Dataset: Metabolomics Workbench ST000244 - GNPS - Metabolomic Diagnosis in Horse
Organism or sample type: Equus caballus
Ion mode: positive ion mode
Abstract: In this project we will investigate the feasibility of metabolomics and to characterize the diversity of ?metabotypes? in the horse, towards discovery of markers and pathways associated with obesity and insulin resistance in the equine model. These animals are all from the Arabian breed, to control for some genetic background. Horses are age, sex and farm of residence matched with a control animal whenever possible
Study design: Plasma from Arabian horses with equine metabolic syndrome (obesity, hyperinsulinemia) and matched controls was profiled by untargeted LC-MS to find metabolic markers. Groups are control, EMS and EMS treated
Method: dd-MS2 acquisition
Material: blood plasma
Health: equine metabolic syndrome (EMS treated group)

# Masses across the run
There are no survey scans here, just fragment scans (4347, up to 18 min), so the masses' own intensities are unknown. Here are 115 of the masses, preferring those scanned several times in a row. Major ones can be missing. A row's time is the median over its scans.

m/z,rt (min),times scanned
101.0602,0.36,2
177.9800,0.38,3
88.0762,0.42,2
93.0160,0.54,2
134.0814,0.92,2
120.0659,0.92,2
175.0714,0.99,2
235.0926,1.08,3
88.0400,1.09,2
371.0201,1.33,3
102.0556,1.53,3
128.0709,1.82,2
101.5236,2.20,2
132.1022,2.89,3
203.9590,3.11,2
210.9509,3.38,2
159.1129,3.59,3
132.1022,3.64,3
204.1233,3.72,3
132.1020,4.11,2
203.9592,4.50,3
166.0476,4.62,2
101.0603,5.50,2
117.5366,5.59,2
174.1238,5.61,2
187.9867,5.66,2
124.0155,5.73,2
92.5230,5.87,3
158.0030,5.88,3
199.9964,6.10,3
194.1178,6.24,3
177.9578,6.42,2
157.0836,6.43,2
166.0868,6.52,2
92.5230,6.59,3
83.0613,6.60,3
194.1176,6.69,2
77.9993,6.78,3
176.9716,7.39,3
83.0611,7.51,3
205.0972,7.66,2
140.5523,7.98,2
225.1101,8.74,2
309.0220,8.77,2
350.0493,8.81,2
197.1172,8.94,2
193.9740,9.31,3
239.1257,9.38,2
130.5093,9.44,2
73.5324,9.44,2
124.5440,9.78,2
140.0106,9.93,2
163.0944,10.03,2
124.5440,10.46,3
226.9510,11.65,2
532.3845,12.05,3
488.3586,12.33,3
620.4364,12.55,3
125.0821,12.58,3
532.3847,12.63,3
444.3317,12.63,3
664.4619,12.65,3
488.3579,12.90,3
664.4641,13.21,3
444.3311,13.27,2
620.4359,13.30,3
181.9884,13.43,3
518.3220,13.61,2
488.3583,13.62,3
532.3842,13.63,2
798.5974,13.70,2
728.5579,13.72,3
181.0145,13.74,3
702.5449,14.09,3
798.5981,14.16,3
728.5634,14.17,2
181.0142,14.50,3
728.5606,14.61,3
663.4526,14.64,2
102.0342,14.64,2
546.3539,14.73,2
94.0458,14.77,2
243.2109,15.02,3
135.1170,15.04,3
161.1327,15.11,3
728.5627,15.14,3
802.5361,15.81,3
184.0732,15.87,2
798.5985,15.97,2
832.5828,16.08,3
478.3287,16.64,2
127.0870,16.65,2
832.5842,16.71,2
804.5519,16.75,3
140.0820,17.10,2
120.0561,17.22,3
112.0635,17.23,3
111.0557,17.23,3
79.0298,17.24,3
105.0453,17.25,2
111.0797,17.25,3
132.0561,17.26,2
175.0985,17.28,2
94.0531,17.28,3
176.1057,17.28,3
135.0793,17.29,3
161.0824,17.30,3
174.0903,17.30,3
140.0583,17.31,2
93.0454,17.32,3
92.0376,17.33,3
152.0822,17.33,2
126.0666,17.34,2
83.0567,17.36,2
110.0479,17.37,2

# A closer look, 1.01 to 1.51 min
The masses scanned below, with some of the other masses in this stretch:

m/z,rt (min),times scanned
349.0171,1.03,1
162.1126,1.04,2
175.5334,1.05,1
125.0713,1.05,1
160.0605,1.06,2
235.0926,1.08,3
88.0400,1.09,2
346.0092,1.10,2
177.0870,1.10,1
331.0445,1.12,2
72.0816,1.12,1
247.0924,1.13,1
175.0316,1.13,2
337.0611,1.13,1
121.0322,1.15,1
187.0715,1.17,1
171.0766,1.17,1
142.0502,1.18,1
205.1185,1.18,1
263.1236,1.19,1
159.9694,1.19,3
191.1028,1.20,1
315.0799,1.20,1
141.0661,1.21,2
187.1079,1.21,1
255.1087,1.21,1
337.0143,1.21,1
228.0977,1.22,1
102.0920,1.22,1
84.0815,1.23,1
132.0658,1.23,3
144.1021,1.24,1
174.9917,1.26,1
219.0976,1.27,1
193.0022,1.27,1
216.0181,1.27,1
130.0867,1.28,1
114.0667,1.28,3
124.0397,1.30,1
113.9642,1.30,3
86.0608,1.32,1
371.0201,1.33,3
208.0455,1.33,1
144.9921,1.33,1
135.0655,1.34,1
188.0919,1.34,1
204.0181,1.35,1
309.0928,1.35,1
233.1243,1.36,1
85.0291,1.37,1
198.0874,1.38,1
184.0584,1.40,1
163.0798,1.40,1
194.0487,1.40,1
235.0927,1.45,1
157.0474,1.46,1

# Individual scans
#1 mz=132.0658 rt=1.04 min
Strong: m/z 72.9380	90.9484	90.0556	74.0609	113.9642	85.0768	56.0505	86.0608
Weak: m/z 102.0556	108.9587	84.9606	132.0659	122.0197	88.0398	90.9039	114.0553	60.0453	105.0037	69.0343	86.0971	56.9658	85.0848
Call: Ion formula C5H10NO3+; adduct and structure open. Possibly formed in the source.

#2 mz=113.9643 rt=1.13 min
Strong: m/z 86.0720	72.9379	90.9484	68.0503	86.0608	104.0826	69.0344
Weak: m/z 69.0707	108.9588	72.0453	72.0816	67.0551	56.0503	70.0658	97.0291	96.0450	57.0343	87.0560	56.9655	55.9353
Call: Probably not a sample metabolite as such: iron adduct ion, FeC2H4NO+. (p = 0.97)

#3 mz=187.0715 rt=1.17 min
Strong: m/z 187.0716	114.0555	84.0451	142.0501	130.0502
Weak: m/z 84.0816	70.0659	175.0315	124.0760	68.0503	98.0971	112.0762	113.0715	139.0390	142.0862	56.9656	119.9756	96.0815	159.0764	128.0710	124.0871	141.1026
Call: Ion formula C7H11N2O4+; adduct and structure open. (p = 0.99). Likely class: Carboxylic acids and derivatives.
Structure candidates for C7H12N2O5 [M+H-H2O]+, most likely first:
  5-amino-2-(carboxymethylamino)-5-oxopentanoic acid, NC(=O)CCC(NCC(=O)O)C(=O)O: 13%
  2-[(2-amino-2-oxoethyl)amino]pentanedioic acid, NC(=O)CNC(CCC(=O)O)C(=O)O: 3%
  none of these: 84%
Peaks:
  187.0716 = precursor
  159.0764 = C6H11N2O3+ loss of CO
  142.0501 = C6H8NO3+ loss of CH3NO
  130.0502 = C5H8NO3+ loss of C2H3NO
  128.0710 = C6H10NO2+ loss of CHNO2
  114.0555 = C5H8NO2+ loss of C2H3NO2
  113.0715 = C5H9N2O+ loss of C2H2O3
  112.0762 = C6H10NO+ loss of CHNO3
  96.0815 = C6H10N+ loss of CHNO4
  84.0816 = C5H10N+
  84.0451 = C4H6NO+
  70.0659 = C4H8N+
  68.0503 = C4H6N+

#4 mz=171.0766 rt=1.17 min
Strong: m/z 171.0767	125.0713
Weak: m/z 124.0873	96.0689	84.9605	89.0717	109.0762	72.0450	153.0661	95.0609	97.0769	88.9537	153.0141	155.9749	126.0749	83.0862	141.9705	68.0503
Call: [M+H]+ of C7H10N2O3; best candidate, uncertain: 1-methyl-5-imidazolelactic acid, Cn1cncc1CC(O)C(=O)O. (p = 0.52). Likely class: Azoles.
Structure candidates for C7H10N2O3 [M+H]+, most likely first:
  1-methyl-5-imidazolelactic acid, Cn1cncc1CC(O)C(=O)O: 52%
  2-hydroxy-3-(1-methylimidazol-4-yl)propanoic acid, Cn1cnc(CC(O)C(=O)O)c1: 7%
  none of these: 41%
Peaks:
  171.0767 = precursor
  153.0661 = C7H9N2O2+ loss of H2O
  125.0713 = C6H9N2O+ loss of CH2O2
  109.0762 = C6H9N2+ loss of CH2O3
  97.0769 = C5H9N2+ loss of C2H2O3
  95.0609 = C5H7N2+ loss of C2H4O3
  89.0717 = C3H9N2O+ loss of C4H2O2
  72.0450 = C3H6NO+ loss of C4H5NO2

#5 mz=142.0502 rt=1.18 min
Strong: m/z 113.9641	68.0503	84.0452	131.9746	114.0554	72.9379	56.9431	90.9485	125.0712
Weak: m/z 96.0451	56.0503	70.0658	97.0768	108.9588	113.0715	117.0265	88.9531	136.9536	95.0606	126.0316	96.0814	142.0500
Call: Ion formula C6H8NO3+; adduct and structure open. This ion alone may not settle the call. Some main peaks are unassigned, so the spectrum may be mixed.

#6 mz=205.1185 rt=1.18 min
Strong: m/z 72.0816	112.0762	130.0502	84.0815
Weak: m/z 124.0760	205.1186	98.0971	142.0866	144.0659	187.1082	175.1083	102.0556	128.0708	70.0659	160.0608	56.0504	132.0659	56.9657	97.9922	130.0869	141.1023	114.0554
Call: Ion C8H17N2O4+, likely [M+H]+ of C8H16N2O4; structure open. (p = 0.96). Likely class: Carboxylic acids and derivatives.
Structure candidates for C8H16N2O4 [M+H]+, most likely first:
  NCCCNC(CCC(=O)O)C(=O)O: 10%
  2-(4-aminobutylamino)butanedioic acid, NCCCCNC(CC(=O)O)C(=O)O: 3%
  none of these: 87%
Peaks:
  205.1186 = precursor
  187.1082 = C8H15N2O3+ loss of H2O
  175.1083 = C7H15N2O3+ loss of CH2O
  160.0608 = C6H10NO4+ loss of C2H7N
  144.0659 = C6H10NO3+ loss of C2H7NO
  142.0866 = C7H12NO2+ loss of CH5NO2
  132.0659 = C5H10NO3+ loss of C3H7NO
  130.0502 = C5H8NO3+ loss of C3H9NO
  128.0708 = C6H10NO2+ loss of C2H7NO2
  124.0760 = C7H10NO+
  112.0762 = C6H10NO+ loss of C2H7NO3
  102.0556 = C4H8NO2+
  98.0971 = C6H12N+
  84.0815 = C5H10N+
  72.0816 = C4H10N+
  70.0659 = C4H8N+
  56.0504 = C3H6N+

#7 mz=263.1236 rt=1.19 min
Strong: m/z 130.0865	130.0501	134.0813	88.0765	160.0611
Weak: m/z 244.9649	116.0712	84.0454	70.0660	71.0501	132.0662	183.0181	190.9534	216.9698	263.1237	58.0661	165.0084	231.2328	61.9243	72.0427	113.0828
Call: Ion C10H19N2O6+, likely [M+H]+ of C10H18N2O6; structure open. (p = 0.98). Likely class: Carboxylic acids and derivatives.
Peaks:
  263.1237 = precursor
  160.0611 = C6H10NO4+
  134.0813 = C5H12NO3+
  132.0662 = C5H10NO3+
  130.0865 = C6H12NO2+
  130.0501 = C5H8NO3+
  116.0712 = C5H10NO2+
  88.0765 = C4H10NO+
  84.0454 = C4H6NO+
  71.0501 = C4H7O+
  70.0660 = C4H8N+
  58.0661 = C3H8N+

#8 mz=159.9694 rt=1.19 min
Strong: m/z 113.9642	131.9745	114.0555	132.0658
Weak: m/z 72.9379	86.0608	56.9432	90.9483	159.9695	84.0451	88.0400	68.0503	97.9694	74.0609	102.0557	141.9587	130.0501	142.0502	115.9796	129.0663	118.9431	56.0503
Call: Likely inorganic or metal-containing ion. (p = 0.80)

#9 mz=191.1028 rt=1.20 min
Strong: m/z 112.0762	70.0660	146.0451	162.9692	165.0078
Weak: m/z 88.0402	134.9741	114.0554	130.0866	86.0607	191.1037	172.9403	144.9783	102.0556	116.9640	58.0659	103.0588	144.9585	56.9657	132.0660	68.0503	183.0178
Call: Ion formula C7H15N2O4+; adduct and structure open. (p = 0.95).
Peaks:
  191.1037 = precursor
  146.0451 = C5H8NO4+ loss of C2H7N
  132.0660 = C5H10NO3+ loss of C2H5NO
  130.0866 = C6H12NO2+ loss of CH3NO2
  114.0554 = C5H8NO2+ loss of C2H7NO2
  112.0762 = C6H10NO+ loss of CH5NO3
  102.0556 = C4H8NO2+ loss of C3H7NO2
  88.0402 = C3H6NO2+
  86.0607 = C4H8NO+
  70.0660 = C4H8N+
  68.0503 = C4H6N+
  58.0659 = C3H8N+

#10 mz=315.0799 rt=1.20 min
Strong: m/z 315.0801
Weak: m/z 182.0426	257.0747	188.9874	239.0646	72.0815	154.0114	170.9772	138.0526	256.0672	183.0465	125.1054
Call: [M+Na]+ of EDTA (C10H16N2O8); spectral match. O=C(O)CN(CCN(CC(=O)O)CC(=O)O)CC(=O)O. Compound class: Organic acids and derivatives > Carboxylic acids and derivatives.
Peaks:
  315.0801 = precursor
  257.0747 = C8H14N2NaO6+ loss of C2H2O2
  239.0646 = C8H12N2NaO5+ loss of C2H4O3
  182.0426 = C6H9NNaO4+
  154.0114 = C4H5NNaO4+
  138.0526 = C5H9NNaO2+
  72.0815 = C4H10N+

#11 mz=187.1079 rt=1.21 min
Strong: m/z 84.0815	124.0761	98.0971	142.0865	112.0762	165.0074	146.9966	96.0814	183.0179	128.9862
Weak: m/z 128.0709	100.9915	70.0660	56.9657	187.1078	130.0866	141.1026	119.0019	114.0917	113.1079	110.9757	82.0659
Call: Comes out with scan 6, and the two masses fit one molecule, C8H16N2O4, as [M+H]+ there and [M+H-H2O]+ here. That would make the ion C8H15N2O3+.
Structure candidates, most likely first:
  CML - carboxymethyl lysine, NC(CCCCNCC(=O)O)C(=O)O as [M+H-H2O]+: 10%
  2-(3-amino-2-oxoazepan-1-yl)acetic acid, NC1CCCCN(CC(=O)O)C1=O as [M+H]+: 5%
  N-(1-Carboxymethyl)-lysine, NCCCCC(NCC(=O)O)C(=O)O as [M+H-H2O]+: 3%
  none of these: 82%
Peaks:
  187.1078 = precursor
  142.0865 = C7H12NO2+ loss of CH3NO
  141.1026 = C7H13N2O+ loss of CH2O2
  130.0866 = C6H12NO2+ loss of C2H3NO
  128.0709 = C6H10NO2+ loss of C2H5NO
  124.0761 = C7H10NO+ loss of CH5NO2
  114.0917 = C6H12NO+ loss of C2H3NO2
  113.1079 = C6H13N2+ loss of C2H2O3
  112.0762 = C6H10NO+ loss of C2H5NO2
  98.0971 = C6H12N+ loss of C2H3NO3
  96.0814 = C6H10N+ loss of C2H5NO3
  84.0815 = C5H10N+
  82.0659 = C5H8N+
  70.0660 = C4H8N+

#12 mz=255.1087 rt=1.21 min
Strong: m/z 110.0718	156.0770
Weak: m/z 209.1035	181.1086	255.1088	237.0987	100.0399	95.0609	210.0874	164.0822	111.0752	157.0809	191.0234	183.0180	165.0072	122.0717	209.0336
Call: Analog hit: Ser-His | NC(CO)C(=O)NC(Cc1cnc[nH]1)C(=O)O | [M+H]+ | delta +12.0000 | +C. Formula C10H14N4O4, [M+H]+. The scaffold is a hypothesis.
Peaks:
  255.1088 = precursor
  237.0987 = C10H13N4O3+ loss of H2O
  209.1035 = C9H13N4O2+ loss of CH2O2
  164.0822 = C8H10N3O+ loss of C2H5NO3
  156.0770 = C6H10N3O2+ loss of C4H5NO2
  122.0717 = C6H8N3+
  110.0718 = C5H8N3+
  95.0609 = C5H7N2+

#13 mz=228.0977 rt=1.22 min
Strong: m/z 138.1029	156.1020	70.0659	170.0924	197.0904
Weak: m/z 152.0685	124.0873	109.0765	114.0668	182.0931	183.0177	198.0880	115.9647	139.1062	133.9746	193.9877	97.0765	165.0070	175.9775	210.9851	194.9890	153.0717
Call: Ion C9H14N3O4+, likely [M+H]+ of C9H13N3O4; structure open. (p = 0.98). Likely class: Carboxylic acids and derivatives.
Structure candidates for C9H13N3O4 [M+H]+, most likely first:
  O=C(O)CC(NCCc1c[nH]cn1)C(=O)O: 8%
  Cn1cncc1CC(NCC(=O)O)C(=O)O (in silico): 5%
  2-(1-carboxyethylamino)-3-(1H-imidazol-5-yl)propanoic acid, CC(NC(Cc1cnc[nH]1)C(=O)O)C(=O)O: 3%
  Cn1cncc1CC(NC(=O)CO)C(=O)O (in silico): 3%
  none of these: 81%
Peaks:
  198.0880 = C8H12N3O3+ loss of CH2O
  182.0931 = C8H12N3O2+ loss of CH2O2
  170.0924 = C7H12N3O2+ loss of C2H2O2
  156.1020 = C8H14NO2+ loss of CN2O2
  138.1029 = C7H12N3+ loss of C2H2O4
  124.0873 = C6H10N3+
  114.0668 = C4H8N3O+
  109.0765 = C6H9N2+
  97.0765 = C5H9N2+
  70.0659 = C4H8N+

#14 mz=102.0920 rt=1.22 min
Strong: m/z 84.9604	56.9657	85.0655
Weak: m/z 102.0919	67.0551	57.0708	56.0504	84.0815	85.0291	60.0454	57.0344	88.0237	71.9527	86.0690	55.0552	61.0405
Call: Best ion formula, uncertain: C5H12NO+. This ion alone may not settle the call. Some main peaks are unassigned, so the spectrum may be mixed.

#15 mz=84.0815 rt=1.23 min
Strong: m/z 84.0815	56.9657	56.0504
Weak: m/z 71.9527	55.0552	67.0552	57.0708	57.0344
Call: Ion C5H10N+, likely [M+H]+ of C5H9N; structure open.

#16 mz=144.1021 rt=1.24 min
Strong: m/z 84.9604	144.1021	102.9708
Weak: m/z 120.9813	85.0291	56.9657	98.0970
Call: Best ion formula, uncertain: C7H14NO2+. Some main peaks are unassigned, so the spectrum may be mixed.

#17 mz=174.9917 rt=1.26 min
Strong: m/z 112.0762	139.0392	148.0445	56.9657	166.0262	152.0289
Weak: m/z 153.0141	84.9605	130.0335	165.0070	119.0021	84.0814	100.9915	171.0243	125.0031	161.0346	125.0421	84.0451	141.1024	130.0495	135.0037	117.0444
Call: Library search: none. No confident formula.

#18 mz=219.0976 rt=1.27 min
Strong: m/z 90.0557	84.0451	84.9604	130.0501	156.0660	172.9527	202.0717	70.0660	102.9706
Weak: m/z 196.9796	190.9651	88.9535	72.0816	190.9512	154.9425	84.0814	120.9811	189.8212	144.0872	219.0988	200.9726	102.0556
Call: [M+H]+ of C8H14N2O5; best candidate, uncertain: CC(NC(=O)CCC(N)C(=O)O)C(=O)O. (p = 0.62). Likely class: Carboxylic acids and derivatives.
Structure candidates for C8H14N2O5 [M+H]+, most likely first:
  CC(NC(=O)CCC(N)C(=O)O)C(=O)O: 62%
  none of these: 38%
Peaks:
  219.0988 = precursor
  202.0717 = C8H12NO5+ loss of NH3
  156.0660 = C7H10NO3+ loss of CH5NO2
  130.0501 = C5H8NO3+ loss of C3H7NO2
  102.0556 = C4H8NO2+
  90.0557 = C3H8NO2+
  84.0814 = C5H10N+
  84.0451 = C4H6NO+
  72.0816 = C4H10N+
  70.0660 = C4H8N+

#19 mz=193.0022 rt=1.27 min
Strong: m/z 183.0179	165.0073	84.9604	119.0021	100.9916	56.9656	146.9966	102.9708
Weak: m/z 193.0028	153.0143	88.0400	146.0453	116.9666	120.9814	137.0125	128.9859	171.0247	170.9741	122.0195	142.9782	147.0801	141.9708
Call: Probably not a sample metabolite as such: calcium adduct ion, CaC4H9O6+. (p = 0.97)

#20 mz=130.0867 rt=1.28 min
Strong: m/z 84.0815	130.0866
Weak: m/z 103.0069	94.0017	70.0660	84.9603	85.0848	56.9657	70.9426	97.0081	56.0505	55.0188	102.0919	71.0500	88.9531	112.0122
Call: Ion C6H12NO2+, likely [M+H]+ of C6H11NO2; structure open. (p = 0.93). Likely class: Carboxylic acids and derivatives.
Peaks:
  130.0866 = precursor
  84.0815 = C5H10N+ loss of CH2O2
  70.0660 = C4H8N+ loss of C2H4O2

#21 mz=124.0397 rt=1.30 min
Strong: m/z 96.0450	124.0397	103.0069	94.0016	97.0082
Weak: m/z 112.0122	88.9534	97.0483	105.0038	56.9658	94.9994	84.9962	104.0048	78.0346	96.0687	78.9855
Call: Ion formula C6H6NO2+; adduct and structure open.

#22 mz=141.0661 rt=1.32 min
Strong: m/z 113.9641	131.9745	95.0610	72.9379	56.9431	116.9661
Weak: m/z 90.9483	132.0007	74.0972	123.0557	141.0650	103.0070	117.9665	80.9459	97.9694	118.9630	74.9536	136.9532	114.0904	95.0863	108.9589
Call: Best ion formula, uncertain: C6H9N2O2+. Some main peaks are unassigned, so the spectrum may be mixed.

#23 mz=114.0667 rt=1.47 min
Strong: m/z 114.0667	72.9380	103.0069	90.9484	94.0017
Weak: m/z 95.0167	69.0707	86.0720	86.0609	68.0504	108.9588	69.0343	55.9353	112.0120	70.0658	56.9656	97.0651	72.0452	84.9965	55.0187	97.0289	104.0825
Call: Best ion formula, uncertain: C4H8N3O+. The call may need more than this one scan. Some main peaks are unassigned, so the spectrum may be mixed.

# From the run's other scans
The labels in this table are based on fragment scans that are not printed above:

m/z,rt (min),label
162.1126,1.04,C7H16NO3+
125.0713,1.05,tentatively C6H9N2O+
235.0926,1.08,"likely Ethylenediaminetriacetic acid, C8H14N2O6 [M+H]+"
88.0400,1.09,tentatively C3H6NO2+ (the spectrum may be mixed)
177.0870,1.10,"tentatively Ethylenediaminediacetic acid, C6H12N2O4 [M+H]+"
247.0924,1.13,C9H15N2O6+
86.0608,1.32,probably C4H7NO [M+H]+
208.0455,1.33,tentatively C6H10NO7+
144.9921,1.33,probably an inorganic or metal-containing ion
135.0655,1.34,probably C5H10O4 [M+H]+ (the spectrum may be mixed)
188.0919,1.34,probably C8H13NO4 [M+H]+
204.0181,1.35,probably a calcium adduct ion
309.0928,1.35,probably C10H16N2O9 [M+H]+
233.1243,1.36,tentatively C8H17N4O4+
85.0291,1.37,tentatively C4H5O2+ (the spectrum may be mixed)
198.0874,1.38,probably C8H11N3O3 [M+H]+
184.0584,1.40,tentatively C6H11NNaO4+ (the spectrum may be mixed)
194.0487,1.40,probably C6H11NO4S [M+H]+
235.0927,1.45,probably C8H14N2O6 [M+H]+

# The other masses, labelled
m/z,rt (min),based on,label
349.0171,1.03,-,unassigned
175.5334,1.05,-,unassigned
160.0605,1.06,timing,probably [M+H-NH3]+ of the molecule that gives 177.0870 (tentatively Ethylenediaminediacetic acid)
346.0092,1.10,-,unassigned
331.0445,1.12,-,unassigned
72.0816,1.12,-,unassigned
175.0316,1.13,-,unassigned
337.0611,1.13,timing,"probably [M+2Na-H]+ of the molecule that gives 315.0799 (putatively EDTA), usually a lab contaminant"
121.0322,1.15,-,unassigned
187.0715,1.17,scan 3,C7H11N2O4+
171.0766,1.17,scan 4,"tentatively 1-methyl-5-imidazolelactic acid, C7H10N2O3 [M+H]+"
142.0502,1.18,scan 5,probably C6H8NO3+ (the spectrum may be mixed)
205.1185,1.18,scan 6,probably C8H16N2O4 [M+H]+
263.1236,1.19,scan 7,probably C10H18N2O6 [M+H]+
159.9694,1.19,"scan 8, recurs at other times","probably an inorganic or metal-containing ion (perhaps background, or a peak's tail)"
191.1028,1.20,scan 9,C7H15N2O4+
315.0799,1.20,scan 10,"putatively EDTA, C10H16N2O8 [M+Na]+, usually a lab contaminant"
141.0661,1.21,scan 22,tentatively C6H9N2O2+ (the spectrum may be mixed)
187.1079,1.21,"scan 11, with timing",probably [M+H-H2O]+ of the molecule that gives 205.1185 (C8H16N2O4)
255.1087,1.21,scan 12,probably C10H14N4O4 [M+H]+
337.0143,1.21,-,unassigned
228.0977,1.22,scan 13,probably C9H13N3O4 [M+H]+
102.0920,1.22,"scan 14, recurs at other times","tentatively C5H12NO+ (the spectrum may be mixed) (perhaps background, or a peak's tail)"
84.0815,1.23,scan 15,probably C5H9N [M+H]+
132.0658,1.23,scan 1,probably C5H10NO3+
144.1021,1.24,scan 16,tentatively C7H14NO2+ (the spectrum may be mixed)
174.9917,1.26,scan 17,unassigned
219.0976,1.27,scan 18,"tentatively CC(NC(=O)CCC(N)C(=O)O)C(=O)O, C8H14N2O5 [M+H]+"
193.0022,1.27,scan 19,probably a calcium adduct ion
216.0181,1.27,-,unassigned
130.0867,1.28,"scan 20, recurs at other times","probably C6H11NO2 [M+H]+ (perhaps background, or a peak's tail)"
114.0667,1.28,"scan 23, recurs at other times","tentatively C4H8N3O+ (the spectrum may be mixed) (perhaps background, or a peak's tail)"
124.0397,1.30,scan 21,probably C6H6NO2+
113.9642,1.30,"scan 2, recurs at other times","probably an iron adduct ion (perhaps background, or a peak's tail)"
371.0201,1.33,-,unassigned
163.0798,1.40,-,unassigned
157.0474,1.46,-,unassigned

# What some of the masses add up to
- At 1.10 min, 2 masses probably come from one molecule, tentatively Ethylenediaminediacetic acid (C6H12N2O4): 177.0870 [M+H]+ and 160.0605 [M+H-NH3]+.
- At 1.18 min, 2 masses probably come from one molecule, C8H16N2O4: 205.1185 [M+H]+ and 187.1079 [M+H-H2O]+.
- At 1.20 min, 2 masses probably come from one molecule, putatively EDTA (C10H16N2O8), usually a lab contaminant: 315.0799 [M+Na]+ and 337.0611 [M+2Na-H]+.